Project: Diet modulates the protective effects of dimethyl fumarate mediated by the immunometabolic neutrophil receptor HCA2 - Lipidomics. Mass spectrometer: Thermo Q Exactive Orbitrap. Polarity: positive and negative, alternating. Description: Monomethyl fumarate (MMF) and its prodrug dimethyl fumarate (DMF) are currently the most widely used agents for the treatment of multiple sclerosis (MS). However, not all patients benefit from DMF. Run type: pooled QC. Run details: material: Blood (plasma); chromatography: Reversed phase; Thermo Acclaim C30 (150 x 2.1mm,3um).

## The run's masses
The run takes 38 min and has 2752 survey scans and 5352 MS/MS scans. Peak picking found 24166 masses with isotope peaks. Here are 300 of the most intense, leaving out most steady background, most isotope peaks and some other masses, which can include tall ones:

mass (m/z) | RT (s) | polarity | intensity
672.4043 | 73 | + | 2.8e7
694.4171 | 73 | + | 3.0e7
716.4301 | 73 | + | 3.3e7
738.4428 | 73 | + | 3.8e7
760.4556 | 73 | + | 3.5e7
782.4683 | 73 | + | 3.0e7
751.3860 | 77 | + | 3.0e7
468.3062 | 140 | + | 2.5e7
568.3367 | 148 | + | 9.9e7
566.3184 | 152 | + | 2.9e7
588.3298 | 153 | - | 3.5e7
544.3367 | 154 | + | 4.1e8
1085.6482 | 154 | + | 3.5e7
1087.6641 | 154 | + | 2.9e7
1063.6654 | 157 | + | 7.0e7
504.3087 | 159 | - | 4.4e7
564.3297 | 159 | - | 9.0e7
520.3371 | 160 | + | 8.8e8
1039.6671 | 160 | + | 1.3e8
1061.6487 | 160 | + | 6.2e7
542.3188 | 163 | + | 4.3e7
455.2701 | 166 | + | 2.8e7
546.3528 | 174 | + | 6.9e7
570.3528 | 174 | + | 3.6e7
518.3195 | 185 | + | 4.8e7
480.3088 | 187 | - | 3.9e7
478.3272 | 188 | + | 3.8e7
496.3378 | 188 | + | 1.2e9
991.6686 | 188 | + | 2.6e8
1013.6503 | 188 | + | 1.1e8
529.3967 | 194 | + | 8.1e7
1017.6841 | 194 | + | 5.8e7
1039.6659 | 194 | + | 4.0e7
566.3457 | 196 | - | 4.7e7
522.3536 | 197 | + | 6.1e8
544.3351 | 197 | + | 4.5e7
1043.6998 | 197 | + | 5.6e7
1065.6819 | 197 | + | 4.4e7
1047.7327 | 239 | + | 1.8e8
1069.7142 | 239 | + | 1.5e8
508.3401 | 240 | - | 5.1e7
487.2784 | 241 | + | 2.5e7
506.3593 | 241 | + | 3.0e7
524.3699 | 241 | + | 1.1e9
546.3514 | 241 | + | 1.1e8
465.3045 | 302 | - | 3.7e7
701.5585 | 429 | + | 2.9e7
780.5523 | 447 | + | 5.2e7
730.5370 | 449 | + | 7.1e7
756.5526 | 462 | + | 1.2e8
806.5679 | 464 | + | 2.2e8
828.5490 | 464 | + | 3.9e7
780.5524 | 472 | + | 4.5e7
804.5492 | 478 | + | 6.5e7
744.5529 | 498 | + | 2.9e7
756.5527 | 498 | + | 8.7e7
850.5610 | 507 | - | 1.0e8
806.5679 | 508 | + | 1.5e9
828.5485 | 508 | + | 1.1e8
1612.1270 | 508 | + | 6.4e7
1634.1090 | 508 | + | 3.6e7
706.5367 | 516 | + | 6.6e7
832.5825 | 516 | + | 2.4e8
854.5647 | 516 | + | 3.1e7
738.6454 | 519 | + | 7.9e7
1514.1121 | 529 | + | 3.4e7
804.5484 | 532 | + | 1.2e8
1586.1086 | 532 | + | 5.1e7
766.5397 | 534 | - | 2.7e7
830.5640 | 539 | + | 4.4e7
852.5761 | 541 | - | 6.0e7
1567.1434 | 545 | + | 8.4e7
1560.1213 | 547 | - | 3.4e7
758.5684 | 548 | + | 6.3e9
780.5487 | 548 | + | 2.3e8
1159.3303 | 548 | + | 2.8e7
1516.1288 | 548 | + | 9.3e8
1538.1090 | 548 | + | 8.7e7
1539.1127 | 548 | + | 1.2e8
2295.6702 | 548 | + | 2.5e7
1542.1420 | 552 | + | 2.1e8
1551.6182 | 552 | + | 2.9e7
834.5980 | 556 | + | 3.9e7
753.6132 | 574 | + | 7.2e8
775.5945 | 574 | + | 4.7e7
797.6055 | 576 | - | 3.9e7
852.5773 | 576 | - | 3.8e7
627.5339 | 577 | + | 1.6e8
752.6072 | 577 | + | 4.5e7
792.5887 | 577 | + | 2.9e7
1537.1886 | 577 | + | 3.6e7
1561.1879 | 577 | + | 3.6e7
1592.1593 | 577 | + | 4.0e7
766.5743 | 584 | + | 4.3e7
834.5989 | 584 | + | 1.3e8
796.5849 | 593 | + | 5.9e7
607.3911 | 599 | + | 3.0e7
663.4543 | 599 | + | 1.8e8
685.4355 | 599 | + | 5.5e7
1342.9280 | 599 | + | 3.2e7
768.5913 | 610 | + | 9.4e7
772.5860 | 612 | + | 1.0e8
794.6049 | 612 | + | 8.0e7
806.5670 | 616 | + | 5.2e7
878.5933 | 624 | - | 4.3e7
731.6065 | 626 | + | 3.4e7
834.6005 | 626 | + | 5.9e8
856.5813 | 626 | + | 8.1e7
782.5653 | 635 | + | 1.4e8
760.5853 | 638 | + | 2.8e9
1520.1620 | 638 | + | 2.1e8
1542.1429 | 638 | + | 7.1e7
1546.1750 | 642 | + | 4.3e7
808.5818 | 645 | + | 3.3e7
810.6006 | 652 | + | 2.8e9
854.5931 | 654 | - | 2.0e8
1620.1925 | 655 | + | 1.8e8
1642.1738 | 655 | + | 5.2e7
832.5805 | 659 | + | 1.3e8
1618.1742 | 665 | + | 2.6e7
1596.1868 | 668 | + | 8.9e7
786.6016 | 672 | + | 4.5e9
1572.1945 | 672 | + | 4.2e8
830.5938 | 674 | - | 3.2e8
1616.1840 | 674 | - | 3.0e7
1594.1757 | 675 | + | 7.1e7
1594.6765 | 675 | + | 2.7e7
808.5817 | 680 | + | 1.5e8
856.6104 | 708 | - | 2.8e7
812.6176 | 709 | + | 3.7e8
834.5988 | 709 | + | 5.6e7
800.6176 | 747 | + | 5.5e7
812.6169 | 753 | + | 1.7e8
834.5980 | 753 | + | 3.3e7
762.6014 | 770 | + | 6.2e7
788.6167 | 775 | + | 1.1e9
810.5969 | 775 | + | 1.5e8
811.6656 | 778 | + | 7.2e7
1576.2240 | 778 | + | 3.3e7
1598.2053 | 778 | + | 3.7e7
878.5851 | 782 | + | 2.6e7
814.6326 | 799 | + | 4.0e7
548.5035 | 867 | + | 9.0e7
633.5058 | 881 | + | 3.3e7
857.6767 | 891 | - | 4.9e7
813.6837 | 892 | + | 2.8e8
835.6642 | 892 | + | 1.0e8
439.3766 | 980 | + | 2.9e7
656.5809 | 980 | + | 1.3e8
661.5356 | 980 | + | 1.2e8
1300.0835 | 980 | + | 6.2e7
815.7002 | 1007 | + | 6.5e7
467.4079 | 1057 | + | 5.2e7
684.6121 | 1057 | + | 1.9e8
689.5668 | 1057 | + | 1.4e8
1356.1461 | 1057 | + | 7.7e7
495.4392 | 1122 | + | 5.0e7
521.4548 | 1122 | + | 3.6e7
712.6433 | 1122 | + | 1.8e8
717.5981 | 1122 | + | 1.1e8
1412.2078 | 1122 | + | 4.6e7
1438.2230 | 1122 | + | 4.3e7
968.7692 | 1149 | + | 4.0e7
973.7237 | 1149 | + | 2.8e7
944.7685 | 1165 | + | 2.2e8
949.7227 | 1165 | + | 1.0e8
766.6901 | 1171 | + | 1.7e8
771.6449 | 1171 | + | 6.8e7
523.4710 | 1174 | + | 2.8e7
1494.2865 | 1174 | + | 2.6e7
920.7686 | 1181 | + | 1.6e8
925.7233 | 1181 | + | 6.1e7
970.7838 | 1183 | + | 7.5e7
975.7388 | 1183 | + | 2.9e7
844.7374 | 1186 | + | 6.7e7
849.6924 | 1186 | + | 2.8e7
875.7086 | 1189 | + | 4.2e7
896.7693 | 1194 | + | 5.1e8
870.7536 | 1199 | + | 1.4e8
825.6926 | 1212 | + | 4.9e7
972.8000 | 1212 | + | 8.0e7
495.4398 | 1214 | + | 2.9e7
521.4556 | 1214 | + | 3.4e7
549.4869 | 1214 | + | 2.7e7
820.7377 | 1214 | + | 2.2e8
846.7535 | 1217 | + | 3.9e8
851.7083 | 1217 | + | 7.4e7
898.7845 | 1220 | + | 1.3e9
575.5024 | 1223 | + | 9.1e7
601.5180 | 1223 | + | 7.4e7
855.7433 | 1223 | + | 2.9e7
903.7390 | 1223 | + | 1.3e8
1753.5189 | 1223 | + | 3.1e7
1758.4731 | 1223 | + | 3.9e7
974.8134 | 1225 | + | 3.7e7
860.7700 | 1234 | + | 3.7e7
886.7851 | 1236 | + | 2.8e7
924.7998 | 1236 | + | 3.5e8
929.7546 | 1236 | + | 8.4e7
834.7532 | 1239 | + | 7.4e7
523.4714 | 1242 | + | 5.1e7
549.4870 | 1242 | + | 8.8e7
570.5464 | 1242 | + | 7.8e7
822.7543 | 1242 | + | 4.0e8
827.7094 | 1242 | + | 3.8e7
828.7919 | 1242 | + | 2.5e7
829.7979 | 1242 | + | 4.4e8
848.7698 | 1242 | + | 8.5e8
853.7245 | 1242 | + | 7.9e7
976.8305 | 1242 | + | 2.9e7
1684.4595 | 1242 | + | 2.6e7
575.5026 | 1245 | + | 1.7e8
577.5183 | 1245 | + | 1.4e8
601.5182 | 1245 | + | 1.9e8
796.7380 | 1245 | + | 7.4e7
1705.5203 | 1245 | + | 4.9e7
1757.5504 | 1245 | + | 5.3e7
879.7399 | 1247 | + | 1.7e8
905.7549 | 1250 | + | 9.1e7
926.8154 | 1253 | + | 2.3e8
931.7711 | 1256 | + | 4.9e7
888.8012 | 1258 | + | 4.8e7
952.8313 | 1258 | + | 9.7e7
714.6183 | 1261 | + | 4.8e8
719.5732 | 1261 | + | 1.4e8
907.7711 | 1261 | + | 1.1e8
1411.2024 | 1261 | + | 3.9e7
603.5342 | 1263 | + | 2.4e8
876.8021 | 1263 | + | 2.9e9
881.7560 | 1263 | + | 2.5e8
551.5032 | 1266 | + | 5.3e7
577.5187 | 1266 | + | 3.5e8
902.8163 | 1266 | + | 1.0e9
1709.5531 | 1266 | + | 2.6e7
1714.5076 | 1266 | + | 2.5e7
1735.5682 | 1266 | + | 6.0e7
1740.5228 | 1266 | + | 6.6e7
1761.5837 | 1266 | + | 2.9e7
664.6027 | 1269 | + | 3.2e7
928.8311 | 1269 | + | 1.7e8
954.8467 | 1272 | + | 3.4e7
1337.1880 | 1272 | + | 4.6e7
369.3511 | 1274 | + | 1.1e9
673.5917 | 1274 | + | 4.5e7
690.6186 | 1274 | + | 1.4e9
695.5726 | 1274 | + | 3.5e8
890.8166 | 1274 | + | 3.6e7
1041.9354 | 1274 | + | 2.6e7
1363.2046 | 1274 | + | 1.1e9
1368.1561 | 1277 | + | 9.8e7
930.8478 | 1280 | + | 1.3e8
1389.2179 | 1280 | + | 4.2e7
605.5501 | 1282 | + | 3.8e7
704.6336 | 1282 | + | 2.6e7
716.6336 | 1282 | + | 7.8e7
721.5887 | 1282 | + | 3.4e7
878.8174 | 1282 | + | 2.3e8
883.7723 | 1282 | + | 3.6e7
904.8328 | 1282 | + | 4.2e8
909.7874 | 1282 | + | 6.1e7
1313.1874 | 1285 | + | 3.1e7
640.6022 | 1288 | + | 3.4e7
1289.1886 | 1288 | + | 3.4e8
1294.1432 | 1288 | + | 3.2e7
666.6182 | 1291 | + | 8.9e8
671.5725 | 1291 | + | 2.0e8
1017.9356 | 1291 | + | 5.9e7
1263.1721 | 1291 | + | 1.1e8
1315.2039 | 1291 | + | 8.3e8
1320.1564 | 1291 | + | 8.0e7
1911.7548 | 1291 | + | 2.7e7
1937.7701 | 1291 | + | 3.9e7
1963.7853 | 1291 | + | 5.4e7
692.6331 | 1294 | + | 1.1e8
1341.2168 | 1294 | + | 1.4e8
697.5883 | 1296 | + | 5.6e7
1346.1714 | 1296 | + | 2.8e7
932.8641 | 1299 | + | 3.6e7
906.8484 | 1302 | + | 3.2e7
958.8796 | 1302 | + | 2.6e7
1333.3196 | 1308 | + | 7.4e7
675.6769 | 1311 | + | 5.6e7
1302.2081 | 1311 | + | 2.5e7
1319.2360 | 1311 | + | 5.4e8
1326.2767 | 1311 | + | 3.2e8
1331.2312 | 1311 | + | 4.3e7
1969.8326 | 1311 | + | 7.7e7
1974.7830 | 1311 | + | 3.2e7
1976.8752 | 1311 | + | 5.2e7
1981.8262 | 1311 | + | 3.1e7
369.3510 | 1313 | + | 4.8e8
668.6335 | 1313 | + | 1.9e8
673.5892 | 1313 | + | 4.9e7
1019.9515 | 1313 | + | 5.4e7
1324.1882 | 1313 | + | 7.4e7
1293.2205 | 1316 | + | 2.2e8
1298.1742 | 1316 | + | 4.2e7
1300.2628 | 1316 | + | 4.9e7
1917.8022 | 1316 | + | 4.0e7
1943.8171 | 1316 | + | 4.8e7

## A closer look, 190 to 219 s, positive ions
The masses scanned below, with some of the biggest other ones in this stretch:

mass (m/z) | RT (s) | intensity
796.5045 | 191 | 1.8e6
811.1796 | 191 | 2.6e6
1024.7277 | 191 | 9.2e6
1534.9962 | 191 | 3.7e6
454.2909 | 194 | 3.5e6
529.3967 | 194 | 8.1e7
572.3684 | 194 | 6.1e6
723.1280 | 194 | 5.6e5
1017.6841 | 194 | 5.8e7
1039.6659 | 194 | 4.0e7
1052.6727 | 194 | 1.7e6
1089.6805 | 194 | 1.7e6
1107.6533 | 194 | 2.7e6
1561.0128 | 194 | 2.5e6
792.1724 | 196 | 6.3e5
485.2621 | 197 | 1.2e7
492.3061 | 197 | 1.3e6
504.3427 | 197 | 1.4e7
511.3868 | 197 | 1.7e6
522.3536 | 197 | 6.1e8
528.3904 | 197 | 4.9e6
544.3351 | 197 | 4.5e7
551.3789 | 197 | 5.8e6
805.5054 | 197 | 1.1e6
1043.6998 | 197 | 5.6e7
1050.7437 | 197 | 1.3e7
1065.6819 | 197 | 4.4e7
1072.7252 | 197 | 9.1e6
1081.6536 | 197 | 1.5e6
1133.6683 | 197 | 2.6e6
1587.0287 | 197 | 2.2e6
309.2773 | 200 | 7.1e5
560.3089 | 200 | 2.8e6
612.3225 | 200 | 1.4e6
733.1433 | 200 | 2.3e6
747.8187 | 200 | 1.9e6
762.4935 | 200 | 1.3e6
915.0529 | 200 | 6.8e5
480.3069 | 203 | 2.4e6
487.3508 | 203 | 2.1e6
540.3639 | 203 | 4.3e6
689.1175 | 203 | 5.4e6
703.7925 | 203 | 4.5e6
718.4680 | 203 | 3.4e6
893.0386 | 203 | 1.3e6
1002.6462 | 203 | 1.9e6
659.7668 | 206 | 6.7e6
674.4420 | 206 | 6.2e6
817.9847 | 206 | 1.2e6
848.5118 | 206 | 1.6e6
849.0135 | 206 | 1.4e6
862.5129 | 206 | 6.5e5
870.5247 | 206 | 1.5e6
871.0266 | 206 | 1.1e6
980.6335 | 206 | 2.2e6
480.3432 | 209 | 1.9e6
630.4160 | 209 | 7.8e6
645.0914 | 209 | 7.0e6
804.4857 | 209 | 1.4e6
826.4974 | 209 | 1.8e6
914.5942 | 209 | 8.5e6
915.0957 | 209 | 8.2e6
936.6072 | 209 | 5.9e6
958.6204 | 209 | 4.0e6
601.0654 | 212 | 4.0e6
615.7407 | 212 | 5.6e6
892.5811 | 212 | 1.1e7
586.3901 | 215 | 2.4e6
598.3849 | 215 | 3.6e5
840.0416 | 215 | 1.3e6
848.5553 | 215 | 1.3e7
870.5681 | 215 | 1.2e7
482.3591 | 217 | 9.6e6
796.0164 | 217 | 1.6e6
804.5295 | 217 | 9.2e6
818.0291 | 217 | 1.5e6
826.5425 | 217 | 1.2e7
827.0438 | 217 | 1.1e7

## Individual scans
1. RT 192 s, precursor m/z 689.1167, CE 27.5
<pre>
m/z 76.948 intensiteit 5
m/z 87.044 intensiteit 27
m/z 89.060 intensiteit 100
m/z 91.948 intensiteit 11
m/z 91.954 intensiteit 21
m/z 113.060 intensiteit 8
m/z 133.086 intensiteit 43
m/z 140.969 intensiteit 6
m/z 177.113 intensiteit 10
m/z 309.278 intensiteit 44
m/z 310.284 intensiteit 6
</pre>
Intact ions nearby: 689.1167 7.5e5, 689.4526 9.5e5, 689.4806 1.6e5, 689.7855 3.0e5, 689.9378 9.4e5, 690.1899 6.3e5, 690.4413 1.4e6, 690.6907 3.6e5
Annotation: Small ions: 89.060 C4H9O2+, 87.044 C4H7O2+. Possible markers: 89.060 (polyethylene glycol unit). No confident formula. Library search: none. The spectrum may be mixed.

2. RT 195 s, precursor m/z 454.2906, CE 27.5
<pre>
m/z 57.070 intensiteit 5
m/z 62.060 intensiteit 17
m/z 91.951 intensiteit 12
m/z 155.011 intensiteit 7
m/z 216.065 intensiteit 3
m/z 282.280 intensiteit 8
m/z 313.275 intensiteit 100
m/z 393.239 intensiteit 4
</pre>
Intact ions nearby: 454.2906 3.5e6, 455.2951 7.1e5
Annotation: LPE 16:0, C21H44NO7P, [M+H]+; lysophosphatidylethanolamine by its class-specific fragments. Branching and the place of the chain on the backbone are not determined.

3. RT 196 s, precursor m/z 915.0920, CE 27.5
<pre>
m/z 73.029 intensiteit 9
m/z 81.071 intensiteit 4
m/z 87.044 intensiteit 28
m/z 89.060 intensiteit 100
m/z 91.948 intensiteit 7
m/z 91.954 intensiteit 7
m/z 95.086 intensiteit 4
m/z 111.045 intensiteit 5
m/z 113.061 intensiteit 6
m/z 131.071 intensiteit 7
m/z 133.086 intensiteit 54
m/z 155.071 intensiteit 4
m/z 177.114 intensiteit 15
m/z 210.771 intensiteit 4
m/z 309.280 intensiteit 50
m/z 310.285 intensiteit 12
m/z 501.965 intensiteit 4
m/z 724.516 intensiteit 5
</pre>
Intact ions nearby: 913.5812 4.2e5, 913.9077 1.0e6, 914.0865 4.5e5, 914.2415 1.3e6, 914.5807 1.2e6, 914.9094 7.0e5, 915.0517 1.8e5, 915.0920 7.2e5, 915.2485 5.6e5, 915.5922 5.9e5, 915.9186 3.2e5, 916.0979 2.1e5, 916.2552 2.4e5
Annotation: Small ions: 131.071 C6H11O3+, 89.060 C4H9O2+, 87.044 C4H7O2+, 73.029 C3H5O2+. Possible markers: 89.060 (polyethylene glycol unit). No confident formula. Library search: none. The spectrum may be mixed.

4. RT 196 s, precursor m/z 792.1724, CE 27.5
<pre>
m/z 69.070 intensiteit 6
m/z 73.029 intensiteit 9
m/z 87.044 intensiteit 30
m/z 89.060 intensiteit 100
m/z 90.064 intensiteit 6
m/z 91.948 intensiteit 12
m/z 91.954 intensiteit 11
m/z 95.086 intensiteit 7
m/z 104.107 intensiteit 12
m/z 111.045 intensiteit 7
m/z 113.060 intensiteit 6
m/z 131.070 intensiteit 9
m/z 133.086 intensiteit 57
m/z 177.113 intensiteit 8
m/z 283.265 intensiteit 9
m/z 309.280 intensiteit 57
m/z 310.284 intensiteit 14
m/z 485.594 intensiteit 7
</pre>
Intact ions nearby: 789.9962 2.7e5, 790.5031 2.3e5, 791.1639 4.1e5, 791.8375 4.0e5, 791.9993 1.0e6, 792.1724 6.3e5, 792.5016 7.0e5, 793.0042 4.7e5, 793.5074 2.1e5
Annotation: Small ions: 104.107 C5H14NO+, 95.086 C7H11+, 89.060 C4H9O2+, 87.044 C4H7O2+, 73.029 C3H5O2+. Possible markers: 89.060 (polyethylene glycol unit). No confident formula. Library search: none. The spectrum may be mixed.

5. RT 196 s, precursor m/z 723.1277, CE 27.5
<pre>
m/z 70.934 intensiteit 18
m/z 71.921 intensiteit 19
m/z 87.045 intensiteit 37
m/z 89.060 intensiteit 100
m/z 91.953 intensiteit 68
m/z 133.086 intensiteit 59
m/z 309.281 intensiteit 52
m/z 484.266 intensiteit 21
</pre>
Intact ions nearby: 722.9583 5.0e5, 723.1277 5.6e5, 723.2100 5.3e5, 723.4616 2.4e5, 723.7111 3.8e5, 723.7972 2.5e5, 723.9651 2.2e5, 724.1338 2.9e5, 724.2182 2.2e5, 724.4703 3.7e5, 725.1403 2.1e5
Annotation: Small ions: 89.060 C4H9O2+, 87.045 C4H7O2+. Possible markers: 89.060 (polyethylene glycol unit). No confident formula. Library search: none. The spectrum may be mixed.

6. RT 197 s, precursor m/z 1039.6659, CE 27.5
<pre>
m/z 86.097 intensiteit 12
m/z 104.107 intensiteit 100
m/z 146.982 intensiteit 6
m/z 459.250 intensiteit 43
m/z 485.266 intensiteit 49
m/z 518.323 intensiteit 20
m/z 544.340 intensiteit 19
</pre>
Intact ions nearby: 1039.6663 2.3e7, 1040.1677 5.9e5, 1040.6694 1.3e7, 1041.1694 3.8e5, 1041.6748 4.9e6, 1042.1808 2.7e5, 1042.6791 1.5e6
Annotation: Small ions: 104.107 C5H14NO+, 86.097 C5H12N+. Possible markers: 104.107 (choline). No confident formula. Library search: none.

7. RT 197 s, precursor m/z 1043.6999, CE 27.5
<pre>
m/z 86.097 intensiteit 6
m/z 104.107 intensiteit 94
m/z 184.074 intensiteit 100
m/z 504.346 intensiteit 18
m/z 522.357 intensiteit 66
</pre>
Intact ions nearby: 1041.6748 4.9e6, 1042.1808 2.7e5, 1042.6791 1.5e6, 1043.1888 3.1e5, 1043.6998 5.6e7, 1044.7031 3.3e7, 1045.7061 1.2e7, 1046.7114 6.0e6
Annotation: The ion is C52H105N2O14P2+. Estimated probability 0.99.

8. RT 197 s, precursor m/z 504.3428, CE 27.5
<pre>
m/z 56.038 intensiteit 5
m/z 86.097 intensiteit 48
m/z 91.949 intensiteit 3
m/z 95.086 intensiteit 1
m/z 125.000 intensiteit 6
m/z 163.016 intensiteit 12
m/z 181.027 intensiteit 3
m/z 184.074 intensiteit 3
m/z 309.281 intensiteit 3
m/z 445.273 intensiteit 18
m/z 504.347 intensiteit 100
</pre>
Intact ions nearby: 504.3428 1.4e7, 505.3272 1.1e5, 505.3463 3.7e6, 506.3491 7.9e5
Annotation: Losses from the precursor: C3H9N to 445.273. Tentative composition C26H51NO6P+. Estimated probability 0.84.

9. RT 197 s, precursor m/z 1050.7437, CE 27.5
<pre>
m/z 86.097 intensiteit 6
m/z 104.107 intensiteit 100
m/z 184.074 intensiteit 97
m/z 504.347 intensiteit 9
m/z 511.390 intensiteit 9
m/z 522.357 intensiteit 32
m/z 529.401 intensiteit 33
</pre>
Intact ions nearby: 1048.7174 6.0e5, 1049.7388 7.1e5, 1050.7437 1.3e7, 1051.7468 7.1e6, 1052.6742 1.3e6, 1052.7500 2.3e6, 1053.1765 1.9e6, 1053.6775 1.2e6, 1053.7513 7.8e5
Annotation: Small ions: 104.107 C5H14NO+, 86.097 C5H12N+. Possible markers: 104.107 (choline). No confident formula. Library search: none.

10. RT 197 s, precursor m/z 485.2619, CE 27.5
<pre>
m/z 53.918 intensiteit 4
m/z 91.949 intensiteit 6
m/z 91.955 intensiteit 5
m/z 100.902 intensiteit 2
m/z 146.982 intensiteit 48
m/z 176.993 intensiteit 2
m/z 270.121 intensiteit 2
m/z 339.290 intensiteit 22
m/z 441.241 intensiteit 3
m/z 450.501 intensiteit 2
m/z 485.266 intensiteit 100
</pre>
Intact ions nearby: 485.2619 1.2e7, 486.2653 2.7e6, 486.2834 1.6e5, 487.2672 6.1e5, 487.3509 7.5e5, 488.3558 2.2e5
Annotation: C23H43NaO7P+; most likely C23H43O7P as [M+Na]+. No structure assigned. Estimated probability 0.75. Likely class: Glycerophospholipids.
Structure candidates for C23H43O7P [M+Na]+, most likely first: CCCCCCCCC=CCCCCCCCC(=O)OCC(O)COP1(=O)OCCO1 (in silico) 0.14; something else 0.86

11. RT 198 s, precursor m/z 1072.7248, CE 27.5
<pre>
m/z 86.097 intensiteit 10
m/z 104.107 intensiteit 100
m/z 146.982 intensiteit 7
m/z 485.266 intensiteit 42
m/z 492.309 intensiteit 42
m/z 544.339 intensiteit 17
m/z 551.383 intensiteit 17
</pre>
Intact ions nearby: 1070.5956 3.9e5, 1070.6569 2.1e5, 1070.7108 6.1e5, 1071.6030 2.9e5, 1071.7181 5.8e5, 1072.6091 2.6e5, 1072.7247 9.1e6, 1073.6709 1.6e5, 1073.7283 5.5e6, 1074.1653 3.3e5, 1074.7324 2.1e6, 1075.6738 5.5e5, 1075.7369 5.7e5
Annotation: Small ions: 104.107 C5H14NO+, 86.097 C5H12N+. Possible markers: 104.107 (choline). No confident formula. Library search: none.

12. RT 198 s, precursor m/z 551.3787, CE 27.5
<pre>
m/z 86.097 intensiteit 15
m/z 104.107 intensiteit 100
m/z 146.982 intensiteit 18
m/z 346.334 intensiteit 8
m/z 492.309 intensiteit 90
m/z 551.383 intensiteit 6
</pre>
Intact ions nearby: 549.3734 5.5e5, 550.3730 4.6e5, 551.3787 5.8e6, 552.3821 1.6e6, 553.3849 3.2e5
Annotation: Losses from the precursor: C3H9N to 492.309. Small ions: 104.107 C5H14NO+, 86.097 C5H12N+. Possible markers: 104.107 (choline). No confident formula. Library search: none.

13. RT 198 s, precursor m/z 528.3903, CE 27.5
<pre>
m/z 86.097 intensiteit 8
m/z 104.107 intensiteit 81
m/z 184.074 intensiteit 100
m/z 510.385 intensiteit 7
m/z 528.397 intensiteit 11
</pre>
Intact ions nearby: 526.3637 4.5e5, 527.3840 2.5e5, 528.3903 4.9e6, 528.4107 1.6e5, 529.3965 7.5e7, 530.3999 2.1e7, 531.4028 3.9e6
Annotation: Small ions: 104.107 C5H14NO+, 86.097 C5H12N+. Possible markers: 104.107 (choline). No confident formula. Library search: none.

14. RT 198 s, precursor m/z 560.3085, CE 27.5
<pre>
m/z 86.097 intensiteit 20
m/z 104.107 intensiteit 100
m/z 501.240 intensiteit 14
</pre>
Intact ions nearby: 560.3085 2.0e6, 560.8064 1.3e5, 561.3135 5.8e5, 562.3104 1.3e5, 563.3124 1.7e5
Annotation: Losses from the precursor: C3H9N to 501.240. Likely the lipid LPC 18:1 (C26H52NO7P, [M+K]+). Estimated probability 0.89.

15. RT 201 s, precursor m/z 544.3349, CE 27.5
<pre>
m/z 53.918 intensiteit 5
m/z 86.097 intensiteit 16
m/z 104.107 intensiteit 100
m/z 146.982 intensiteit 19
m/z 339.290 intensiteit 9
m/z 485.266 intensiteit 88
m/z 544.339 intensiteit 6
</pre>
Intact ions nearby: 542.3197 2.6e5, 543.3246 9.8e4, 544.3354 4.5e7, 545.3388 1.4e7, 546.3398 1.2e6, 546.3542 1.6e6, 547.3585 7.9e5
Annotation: Appears at about the same time as scan 14, and together they fit one molecule, C26H52NO7P, as [M+K]+ there and [M+Na]+ here. [M+Na]+ of LPC 18:1, C26H52NO7P; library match, given at the level the spectrum supports.

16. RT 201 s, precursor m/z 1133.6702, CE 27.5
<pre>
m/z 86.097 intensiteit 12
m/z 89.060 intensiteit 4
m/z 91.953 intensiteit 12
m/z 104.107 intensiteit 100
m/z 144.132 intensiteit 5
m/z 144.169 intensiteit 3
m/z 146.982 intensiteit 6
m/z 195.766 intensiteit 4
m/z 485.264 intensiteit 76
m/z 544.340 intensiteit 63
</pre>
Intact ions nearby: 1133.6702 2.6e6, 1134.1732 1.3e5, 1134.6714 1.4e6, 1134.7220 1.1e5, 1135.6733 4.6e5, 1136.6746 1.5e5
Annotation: Small ions: 104.107 C5H14NO+, 86.097 C5H12N+. Possible markers: 104.107 (choline). No confident formula. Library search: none.

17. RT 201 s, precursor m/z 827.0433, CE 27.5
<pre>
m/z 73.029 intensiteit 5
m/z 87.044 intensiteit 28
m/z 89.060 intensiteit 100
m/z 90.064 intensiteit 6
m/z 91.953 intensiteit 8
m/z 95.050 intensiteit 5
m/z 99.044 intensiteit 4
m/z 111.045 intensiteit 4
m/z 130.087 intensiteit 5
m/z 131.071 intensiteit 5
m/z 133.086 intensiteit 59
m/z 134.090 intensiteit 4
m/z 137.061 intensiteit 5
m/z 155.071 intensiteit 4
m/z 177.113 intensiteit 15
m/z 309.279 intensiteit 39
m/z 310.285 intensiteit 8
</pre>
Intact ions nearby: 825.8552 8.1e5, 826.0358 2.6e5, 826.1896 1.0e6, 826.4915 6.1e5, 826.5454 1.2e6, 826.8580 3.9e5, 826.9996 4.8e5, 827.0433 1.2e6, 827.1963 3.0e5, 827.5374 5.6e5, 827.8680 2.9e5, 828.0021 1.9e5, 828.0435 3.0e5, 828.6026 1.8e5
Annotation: Small ions: 89.060 C4H9O2+, 87.044 C4H7O2+, 73.029 C3H5O2+. Possible markers: 89.060 (polyethylene glycol unit). No confident formula. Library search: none. The spectrum may be mixed.

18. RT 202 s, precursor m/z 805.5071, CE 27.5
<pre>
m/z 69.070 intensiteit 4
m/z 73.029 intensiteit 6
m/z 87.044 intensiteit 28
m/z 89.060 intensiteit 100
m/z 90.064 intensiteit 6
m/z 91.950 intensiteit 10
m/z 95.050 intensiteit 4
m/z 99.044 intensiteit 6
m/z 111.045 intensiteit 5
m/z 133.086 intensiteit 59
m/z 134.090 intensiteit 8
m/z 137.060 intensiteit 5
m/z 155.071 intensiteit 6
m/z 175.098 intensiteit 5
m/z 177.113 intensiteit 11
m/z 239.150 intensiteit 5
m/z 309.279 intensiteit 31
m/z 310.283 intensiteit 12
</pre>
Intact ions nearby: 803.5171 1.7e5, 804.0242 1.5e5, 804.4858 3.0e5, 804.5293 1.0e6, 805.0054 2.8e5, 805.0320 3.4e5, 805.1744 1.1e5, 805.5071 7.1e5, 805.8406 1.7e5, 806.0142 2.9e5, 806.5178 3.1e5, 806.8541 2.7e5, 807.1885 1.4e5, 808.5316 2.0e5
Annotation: Small ions: 89.060 C4H9O2+, 87.044 C4H7O2+, 73.029 C3H5O2+. Possible markers: 89.060 (polyethylene glycol unit). No confident formula. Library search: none.

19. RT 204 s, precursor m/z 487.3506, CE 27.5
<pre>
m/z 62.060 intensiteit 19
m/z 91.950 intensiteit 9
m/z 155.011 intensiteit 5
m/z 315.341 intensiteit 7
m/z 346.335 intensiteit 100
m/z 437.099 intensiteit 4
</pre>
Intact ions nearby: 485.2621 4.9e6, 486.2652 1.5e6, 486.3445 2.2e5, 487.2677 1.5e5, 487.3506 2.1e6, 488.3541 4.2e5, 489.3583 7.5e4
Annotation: Losses from the precursor: C2H8NO4P to 346.335. Small ions: 62.060 C2H8NO+. No confident formula. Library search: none.

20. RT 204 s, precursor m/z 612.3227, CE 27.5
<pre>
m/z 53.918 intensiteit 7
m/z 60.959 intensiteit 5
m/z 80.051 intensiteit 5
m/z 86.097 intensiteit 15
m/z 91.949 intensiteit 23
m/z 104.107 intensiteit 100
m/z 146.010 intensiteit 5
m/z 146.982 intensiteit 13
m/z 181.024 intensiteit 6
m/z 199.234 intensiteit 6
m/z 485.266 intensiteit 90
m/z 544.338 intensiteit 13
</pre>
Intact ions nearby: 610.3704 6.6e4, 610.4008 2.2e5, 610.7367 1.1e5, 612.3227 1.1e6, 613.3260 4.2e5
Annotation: Small ions: 104.107 C5H14NO+, 86.097 C5H12N+. Possible markers: 104.107 (choline). No confident formula. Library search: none.

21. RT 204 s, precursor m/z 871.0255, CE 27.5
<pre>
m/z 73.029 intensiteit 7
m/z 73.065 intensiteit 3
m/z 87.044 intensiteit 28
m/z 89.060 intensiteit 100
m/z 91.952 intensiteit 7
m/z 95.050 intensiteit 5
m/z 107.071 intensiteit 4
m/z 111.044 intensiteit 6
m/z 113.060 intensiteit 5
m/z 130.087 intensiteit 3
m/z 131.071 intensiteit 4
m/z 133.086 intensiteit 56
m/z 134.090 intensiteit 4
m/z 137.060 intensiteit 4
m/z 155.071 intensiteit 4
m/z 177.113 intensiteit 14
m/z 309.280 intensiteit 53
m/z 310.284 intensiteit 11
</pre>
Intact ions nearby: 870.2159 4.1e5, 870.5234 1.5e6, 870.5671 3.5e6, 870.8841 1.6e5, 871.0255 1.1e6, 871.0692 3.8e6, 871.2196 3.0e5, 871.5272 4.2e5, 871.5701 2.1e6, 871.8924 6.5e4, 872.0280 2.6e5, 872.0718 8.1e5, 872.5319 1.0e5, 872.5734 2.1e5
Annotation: Small ions: 89.060 C4H9O2+, 87.044 C4H7O2+, 73.029 C3H5O2+. Possible markers: 89.060 (polyethylene glycol unit). No confident formula. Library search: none. The spectrum may be mixed.

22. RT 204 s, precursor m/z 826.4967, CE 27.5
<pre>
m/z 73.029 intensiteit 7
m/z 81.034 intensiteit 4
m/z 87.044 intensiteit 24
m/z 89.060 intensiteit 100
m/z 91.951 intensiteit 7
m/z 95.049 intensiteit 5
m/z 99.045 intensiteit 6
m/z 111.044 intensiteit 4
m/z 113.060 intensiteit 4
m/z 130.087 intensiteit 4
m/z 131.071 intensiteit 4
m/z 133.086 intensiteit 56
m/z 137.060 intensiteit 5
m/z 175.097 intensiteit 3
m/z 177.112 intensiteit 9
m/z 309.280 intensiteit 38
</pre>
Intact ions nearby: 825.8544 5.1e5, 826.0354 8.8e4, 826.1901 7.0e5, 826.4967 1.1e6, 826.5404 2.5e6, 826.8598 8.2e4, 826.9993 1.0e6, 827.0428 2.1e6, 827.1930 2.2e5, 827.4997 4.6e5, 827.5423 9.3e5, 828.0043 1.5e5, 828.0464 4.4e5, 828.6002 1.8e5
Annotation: Small ions: 89.060 C4H9O2+, 87.044 C4H7O2+, 73.029 C3H5O2+. Possible markers: 89.060 (polyethylene glycol unit). No confident formula. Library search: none. The spectrum may be mixed.

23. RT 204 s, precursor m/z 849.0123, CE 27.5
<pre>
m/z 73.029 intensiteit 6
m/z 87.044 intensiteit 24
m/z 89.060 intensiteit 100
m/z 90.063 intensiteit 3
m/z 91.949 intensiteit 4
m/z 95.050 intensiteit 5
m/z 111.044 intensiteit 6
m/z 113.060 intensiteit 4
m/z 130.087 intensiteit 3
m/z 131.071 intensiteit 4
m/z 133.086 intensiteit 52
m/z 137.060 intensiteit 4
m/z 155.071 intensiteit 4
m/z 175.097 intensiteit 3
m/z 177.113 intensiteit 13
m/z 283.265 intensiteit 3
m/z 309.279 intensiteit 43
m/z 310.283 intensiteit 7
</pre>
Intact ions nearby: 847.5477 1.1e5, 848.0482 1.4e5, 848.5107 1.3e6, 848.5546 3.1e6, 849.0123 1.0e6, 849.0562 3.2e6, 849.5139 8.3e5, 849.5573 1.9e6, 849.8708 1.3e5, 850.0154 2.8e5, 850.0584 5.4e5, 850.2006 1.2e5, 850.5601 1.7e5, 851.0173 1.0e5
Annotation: Small ions: 89.060 C4H9O2+, 87.044 C4H7O2+, 73.029 C3H5O2+. Possible markers: 89.060 (polyethylene glycol unit). No confident formula. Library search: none. The spectrum may be mixed.

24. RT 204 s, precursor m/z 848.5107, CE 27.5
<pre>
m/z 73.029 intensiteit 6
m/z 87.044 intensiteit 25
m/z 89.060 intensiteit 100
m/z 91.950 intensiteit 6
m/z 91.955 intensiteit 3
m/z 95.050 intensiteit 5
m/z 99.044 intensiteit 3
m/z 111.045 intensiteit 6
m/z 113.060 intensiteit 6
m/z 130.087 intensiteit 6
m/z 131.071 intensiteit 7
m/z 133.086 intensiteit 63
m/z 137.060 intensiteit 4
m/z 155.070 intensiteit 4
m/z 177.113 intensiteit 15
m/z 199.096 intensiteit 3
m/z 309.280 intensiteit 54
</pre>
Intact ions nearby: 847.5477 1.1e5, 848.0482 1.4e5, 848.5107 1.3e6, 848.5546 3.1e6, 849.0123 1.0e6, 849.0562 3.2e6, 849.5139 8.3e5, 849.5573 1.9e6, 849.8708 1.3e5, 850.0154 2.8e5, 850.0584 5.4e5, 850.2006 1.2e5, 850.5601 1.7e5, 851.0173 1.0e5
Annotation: Small ions: 89.060 C4H9O2+, 87.044 C4H7O2+, 73.029 C3H5O2+. Possible markers: 89.060 (polyethylene glycol unit). No confident formula. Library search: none. The spectrum may be mixed.

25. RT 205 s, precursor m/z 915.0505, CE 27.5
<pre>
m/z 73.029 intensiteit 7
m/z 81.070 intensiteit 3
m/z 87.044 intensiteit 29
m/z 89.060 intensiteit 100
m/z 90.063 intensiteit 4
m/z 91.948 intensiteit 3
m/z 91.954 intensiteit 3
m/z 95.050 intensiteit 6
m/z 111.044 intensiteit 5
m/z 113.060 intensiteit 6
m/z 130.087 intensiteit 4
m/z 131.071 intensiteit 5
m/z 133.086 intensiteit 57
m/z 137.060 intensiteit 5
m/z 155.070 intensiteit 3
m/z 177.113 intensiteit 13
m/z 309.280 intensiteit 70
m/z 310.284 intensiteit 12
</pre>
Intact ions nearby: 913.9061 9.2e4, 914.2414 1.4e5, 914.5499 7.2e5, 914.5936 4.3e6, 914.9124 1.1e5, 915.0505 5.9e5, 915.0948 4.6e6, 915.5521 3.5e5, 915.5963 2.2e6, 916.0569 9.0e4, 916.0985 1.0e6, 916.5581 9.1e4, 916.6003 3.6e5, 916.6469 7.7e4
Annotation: Small ions: 89.060 C4H9O2+, 87.044 C4H7O2+, 73.029 C3H5O2+. Possible markers: 89.060 (polyethylene glycol unit). No confident formula. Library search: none. The spectrum may be mixed.

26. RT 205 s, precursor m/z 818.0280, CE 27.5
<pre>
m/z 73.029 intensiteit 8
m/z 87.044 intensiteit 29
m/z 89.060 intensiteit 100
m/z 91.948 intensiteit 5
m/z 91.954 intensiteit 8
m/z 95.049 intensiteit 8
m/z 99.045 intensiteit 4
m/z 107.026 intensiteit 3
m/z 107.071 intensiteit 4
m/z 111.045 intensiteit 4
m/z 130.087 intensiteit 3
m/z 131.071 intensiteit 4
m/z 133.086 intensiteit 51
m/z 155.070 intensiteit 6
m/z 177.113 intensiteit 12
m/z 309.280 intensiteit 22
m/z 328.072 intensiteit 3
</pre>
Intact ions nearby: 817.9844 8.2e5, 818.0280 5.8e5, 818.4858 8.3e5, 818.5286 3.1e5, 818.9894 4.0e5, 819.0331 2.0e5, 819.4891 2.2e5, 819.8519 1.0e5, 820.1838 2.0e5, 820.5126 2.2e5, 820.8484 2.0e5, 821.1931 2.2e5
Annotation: Small ions: 89.060 C4H9O2+, 87.044 C4H7O2+, 73.029 C3H5O2+. Possible markers: 89.060 (polyethylene glycol unit). No confident formula. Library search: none. The spectrum may be mixed.

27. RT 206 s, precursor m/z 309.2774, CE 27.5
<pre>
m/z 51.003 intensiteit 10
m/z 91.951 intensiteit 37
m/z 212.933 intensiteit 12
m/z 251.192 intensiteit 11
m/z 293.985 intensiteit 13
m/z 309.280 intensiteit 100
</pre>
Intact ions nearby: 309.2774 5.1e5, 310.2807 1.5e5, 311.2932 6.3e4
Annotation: The ion is C20H37O2+. A better scan would help confirm this.

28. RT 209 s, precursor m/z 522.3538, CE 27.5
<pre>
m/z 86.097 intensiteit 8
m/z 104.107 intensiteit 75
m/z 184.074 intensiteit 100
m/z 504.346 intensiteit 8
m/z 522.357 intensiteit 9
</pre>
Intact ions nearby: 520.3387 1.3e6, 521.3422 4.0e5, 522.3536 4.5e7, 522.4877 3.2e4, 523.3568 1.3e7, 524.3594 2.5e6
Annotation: Elutes with scan 14, and together they fit one molecule, C26H52NO7P, as [M+K]+ there and [M+H]+ here. Lipid: LPC 18:1 (C26H52NO7P, [M+H]+).

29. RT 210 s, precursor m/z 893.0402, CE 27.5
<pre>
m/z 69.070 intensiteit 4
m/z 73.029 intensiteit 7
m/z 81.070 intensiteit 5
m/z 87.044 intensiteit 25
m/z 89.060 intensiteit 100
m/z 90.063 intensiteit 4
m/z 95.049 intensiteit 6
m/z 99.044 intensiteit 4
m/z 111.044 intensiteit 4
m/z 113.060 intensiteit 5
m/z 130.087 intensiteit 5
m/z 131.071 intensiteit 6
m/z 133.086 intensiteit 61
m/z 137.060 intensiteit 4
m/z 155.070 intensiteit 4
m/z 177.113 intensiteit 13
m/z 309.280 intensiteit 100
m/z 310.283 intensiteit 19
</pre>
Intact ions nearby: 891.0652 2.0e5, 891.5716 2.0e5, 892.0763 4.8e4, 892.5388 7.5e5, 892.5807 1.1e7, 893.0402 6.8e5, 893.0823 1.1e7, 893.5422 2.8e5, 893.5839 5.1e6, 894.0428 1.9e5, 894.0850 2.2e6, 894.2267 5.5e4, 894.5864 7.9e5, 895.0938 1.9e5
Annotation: Small ions: 89.060 C4H9O2+, 87.044 C4H7O2+, 73.029 C3H5O2+. Possible markers: 89.060 (polyethylene glycol unit). No confident formula. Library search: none. The spectrum may be mixed.

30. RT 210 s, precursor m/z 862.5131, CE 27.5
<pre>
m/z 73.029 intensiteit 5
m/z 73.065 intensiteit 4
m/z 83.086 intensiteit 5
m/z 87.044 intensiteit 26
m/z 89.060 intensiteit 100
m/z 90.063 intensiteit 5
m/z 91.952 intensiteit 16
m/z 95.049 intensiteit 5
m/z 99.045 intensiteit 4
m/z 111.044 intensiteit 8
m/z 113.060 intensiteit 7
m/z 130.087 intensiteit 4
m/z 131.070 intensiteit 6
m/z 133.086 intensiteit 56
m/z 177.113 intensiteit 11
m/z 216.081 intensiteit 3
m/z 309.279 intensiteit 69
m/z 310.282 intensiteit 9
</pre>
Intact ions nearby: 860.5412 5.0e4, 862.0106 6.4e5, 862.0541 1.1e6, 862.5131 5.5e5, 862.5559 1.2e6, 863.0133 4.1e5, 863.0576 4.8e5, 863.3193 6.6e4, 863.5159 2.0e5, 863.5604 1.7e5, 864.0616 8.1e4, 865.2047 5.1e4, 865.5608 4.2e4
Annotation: Small ions: 89.060 C4H9O2+, 87.044 C4H7O2+, 73.029 C3H5O2+. Possible markers: 89.060 (polyethylene glycol unit). No confident formula. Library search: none. The spectrum may be mixed.

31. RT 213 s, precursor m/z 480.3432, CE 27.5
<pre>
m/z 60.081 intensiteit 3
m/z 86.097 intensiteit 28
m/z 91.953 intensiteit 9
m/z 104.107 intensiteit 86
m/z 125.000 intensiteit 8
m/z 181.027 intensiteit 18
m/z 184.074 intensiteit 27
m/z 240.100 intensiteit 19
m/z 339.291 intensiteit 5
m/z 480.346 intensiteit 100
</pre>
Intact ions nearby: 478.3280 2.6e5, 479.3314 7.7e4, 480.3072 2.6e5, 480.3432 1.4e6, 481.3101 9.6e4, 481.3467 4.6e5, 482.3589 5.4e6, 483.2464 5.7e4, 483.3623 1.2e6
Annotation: The ion is C24H51NO6P+. Estimated probability 1.00. Likely class: Glycerophospholipids.

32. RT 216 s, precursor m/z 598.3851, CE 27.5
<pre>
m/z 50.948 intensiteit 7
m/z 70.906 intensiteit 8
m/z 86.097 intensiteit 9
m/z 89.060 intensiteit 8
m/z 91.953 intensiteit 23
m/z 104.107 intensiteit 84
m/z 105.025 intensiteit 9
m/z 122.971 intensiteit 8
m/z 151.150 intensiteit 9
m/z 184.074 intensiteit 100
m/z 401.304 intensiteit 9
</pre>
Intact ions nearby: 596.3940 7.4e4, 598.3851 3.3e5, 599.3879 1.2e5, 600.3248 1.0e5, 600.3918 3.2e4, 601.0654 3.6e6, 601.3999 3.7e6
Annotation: lysophosphatidylcholine; LPC 24:5; C32H56NO7P; [M+H]+. The chain is known only by its carbons and double bonds.

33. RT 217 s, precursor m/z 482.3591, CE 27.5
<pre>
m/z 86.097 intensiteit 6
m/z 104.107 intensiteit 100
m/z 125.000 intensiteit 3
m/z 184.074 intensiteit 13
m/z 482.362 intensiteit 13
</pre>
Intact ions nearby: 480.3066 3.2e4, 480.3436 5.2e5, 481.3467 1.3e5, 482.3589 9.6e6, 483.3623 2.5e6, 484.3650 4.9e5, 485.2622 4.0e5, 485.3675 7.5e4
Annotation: Lipid LPC O-16:0 (C24H52NO6P, [M+H]+), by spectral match.

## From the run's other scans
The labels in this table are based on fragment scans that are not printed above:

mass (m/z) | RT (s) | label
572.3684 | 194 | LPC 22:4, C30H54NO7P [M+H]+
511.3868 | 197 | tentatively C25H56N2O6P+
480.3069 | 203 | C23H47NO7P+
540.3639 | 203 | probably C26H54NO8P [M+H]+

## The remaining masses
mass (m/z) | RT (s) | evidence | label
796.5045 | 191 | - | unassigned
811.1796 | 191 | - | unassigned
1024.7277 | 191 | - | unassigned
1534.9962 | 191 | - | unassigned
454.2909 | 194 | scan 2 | LPE 16:0, C21H44NO7P [M+H]+
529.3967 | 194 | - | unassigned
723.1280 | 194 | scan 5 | unassigned
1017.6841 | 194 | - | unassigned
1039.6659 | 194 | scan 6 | unassigned
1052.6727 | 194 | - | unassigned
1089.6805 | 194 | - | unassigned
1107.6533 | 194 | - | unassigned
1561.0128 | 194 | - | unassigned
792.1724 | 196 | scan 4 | unassigned
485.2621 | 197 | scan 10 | probably C23H43O7P [M+Na]+
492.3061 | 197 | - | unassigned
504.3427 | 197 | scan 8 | tentatively C26H51NO6P+
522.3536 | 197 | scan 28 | LPC 18:1, C26H52NO7P [M+H]+
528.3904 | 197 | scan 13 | unassigned
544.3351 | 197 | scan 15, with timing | probably [M+Na]+ of the molecule that gives 522.3536 (LPC 18:1)
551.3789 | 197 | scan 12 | unassigned
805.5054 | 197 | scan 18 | unassigned
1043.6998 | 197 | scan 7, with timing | probably [2M+H]+ of the molecule that gives 522.3536 (LPC 18:1)
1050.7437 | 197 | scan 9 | unassigned
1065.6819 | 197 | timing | probably [2M+Na]+ of the molecule that gives 522.3536 (LPC 18:1)
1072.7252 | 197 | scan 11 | unassigned
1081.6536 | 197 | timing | probably [2M+K]+ of the molecule that gives 522.3536 (LPC 18:1)
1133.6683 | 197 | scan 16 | unassigned
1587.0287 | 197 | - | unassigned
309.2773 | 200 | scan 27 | probably C20H37O2+
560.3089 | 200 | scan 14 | likely LPC 18:1, C26H52NO7P [M+K]+
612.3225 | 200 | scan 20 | unassigned
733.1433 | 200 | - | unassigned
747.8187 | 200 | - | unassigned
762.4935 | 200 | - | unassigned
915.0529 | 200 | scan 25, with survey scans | probably an isotope peak of 914.5512
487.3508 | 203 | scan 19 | unassigned
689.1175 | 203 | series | likely an ethoxylated polymer, one of a series 44.026 Da apart in neutral mass
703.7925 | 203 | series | likely an ethoxylated polymer, one of a series 44.026 Da apart in neutral mass
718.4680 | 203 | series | likely an ethoxylated polymer, one of a series 44.026 Da apart in neutral mass
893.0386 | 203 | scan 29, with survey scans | probably an isotope peak of 892.5377
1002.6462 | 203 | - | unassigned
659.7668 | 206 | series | likely an ethoxylated polymer, one of a series 44.026 Da apart in neutral mass
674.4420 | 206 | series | likely an ethoxylated polymer, one of a series 44.026 Da apart in neutral mass
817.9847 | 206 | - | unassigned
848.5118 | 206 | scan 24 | unassigned
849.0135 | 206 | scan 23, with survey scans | probably an isotope peak of 848.5118
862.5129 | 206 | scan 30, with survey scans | probably an isotope peak of 862.0109
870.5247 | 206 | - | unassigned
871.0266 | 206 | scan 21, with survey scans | probably an isotope peak of 870.5247
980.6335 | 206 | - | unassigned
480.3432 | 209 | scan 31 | C24H51NO6P+
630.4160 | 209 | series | likely an ethoxylated polymer, one of a series 44.026 Da apart in neutral mass
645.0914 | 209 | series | likely an ethoxylated polymer, one of a series 44.026 Da apart in neutral mass
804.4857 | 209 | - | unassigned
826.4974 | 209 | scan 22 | unassigned
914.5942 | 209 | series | likely an ethoxylated polymer, one of a series 44.026 Da apart in neutral mass
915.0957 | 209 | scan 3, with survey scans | probably an isotope peak of 914.5942
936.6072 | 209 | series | likely an ethoxylated polymer, one of a series 44.026 Da apart in neutral mass
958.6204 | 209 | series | likely an ethoxylated polymer, one of a series 44.026 Da apart in neutral mass
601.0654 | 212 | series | likely an ethoxylated polymer, one of a series 44.026 Da apart in neutral mass
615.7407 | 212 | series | likely an ethoxylated polymer, one of a series 44.026 Da apart in neutral mass
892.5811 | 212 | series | likely an ethoxylated polymer, one of a series 44.026 Da apart in neutral mass
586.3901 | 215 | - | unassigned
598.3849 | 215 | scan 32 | LPC 24:5, C32H56NO7P [M+H]+
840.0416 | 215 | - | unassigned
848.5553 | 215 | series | likely an ethoxylated polymer, one of a series 44.026 Da apart in neutral mass
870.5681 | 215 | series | likely an ethoxylated polymer, one of a series 44.026 Da apart in neutral mass
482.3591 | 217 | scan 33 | putatively LPC O-16:0, C24H52NO6P [M+H]+
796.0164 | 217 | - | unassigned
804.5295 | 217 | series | likely an ethoxylated polymer, one of a series 44.026 Da apart in neutral mass
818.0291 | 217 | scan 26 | unassigned
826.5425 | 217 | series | likely an ethoxylated polymer, one of a series 44.026 Da apart in neutral mass
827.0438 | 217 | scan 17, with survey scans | probably an isotope peak of 826.5425

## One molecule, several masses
- At 197 s, 5 masses probably come from one molecule, LPC 18:1 (C26H52NO7P): 522.3536 [M+H]+, 544.3351 [M+Na]+, 1043.6998 [2M+H]+, 1065.6819 [2M+Na]+ and 1081.6536 [2M+K]+.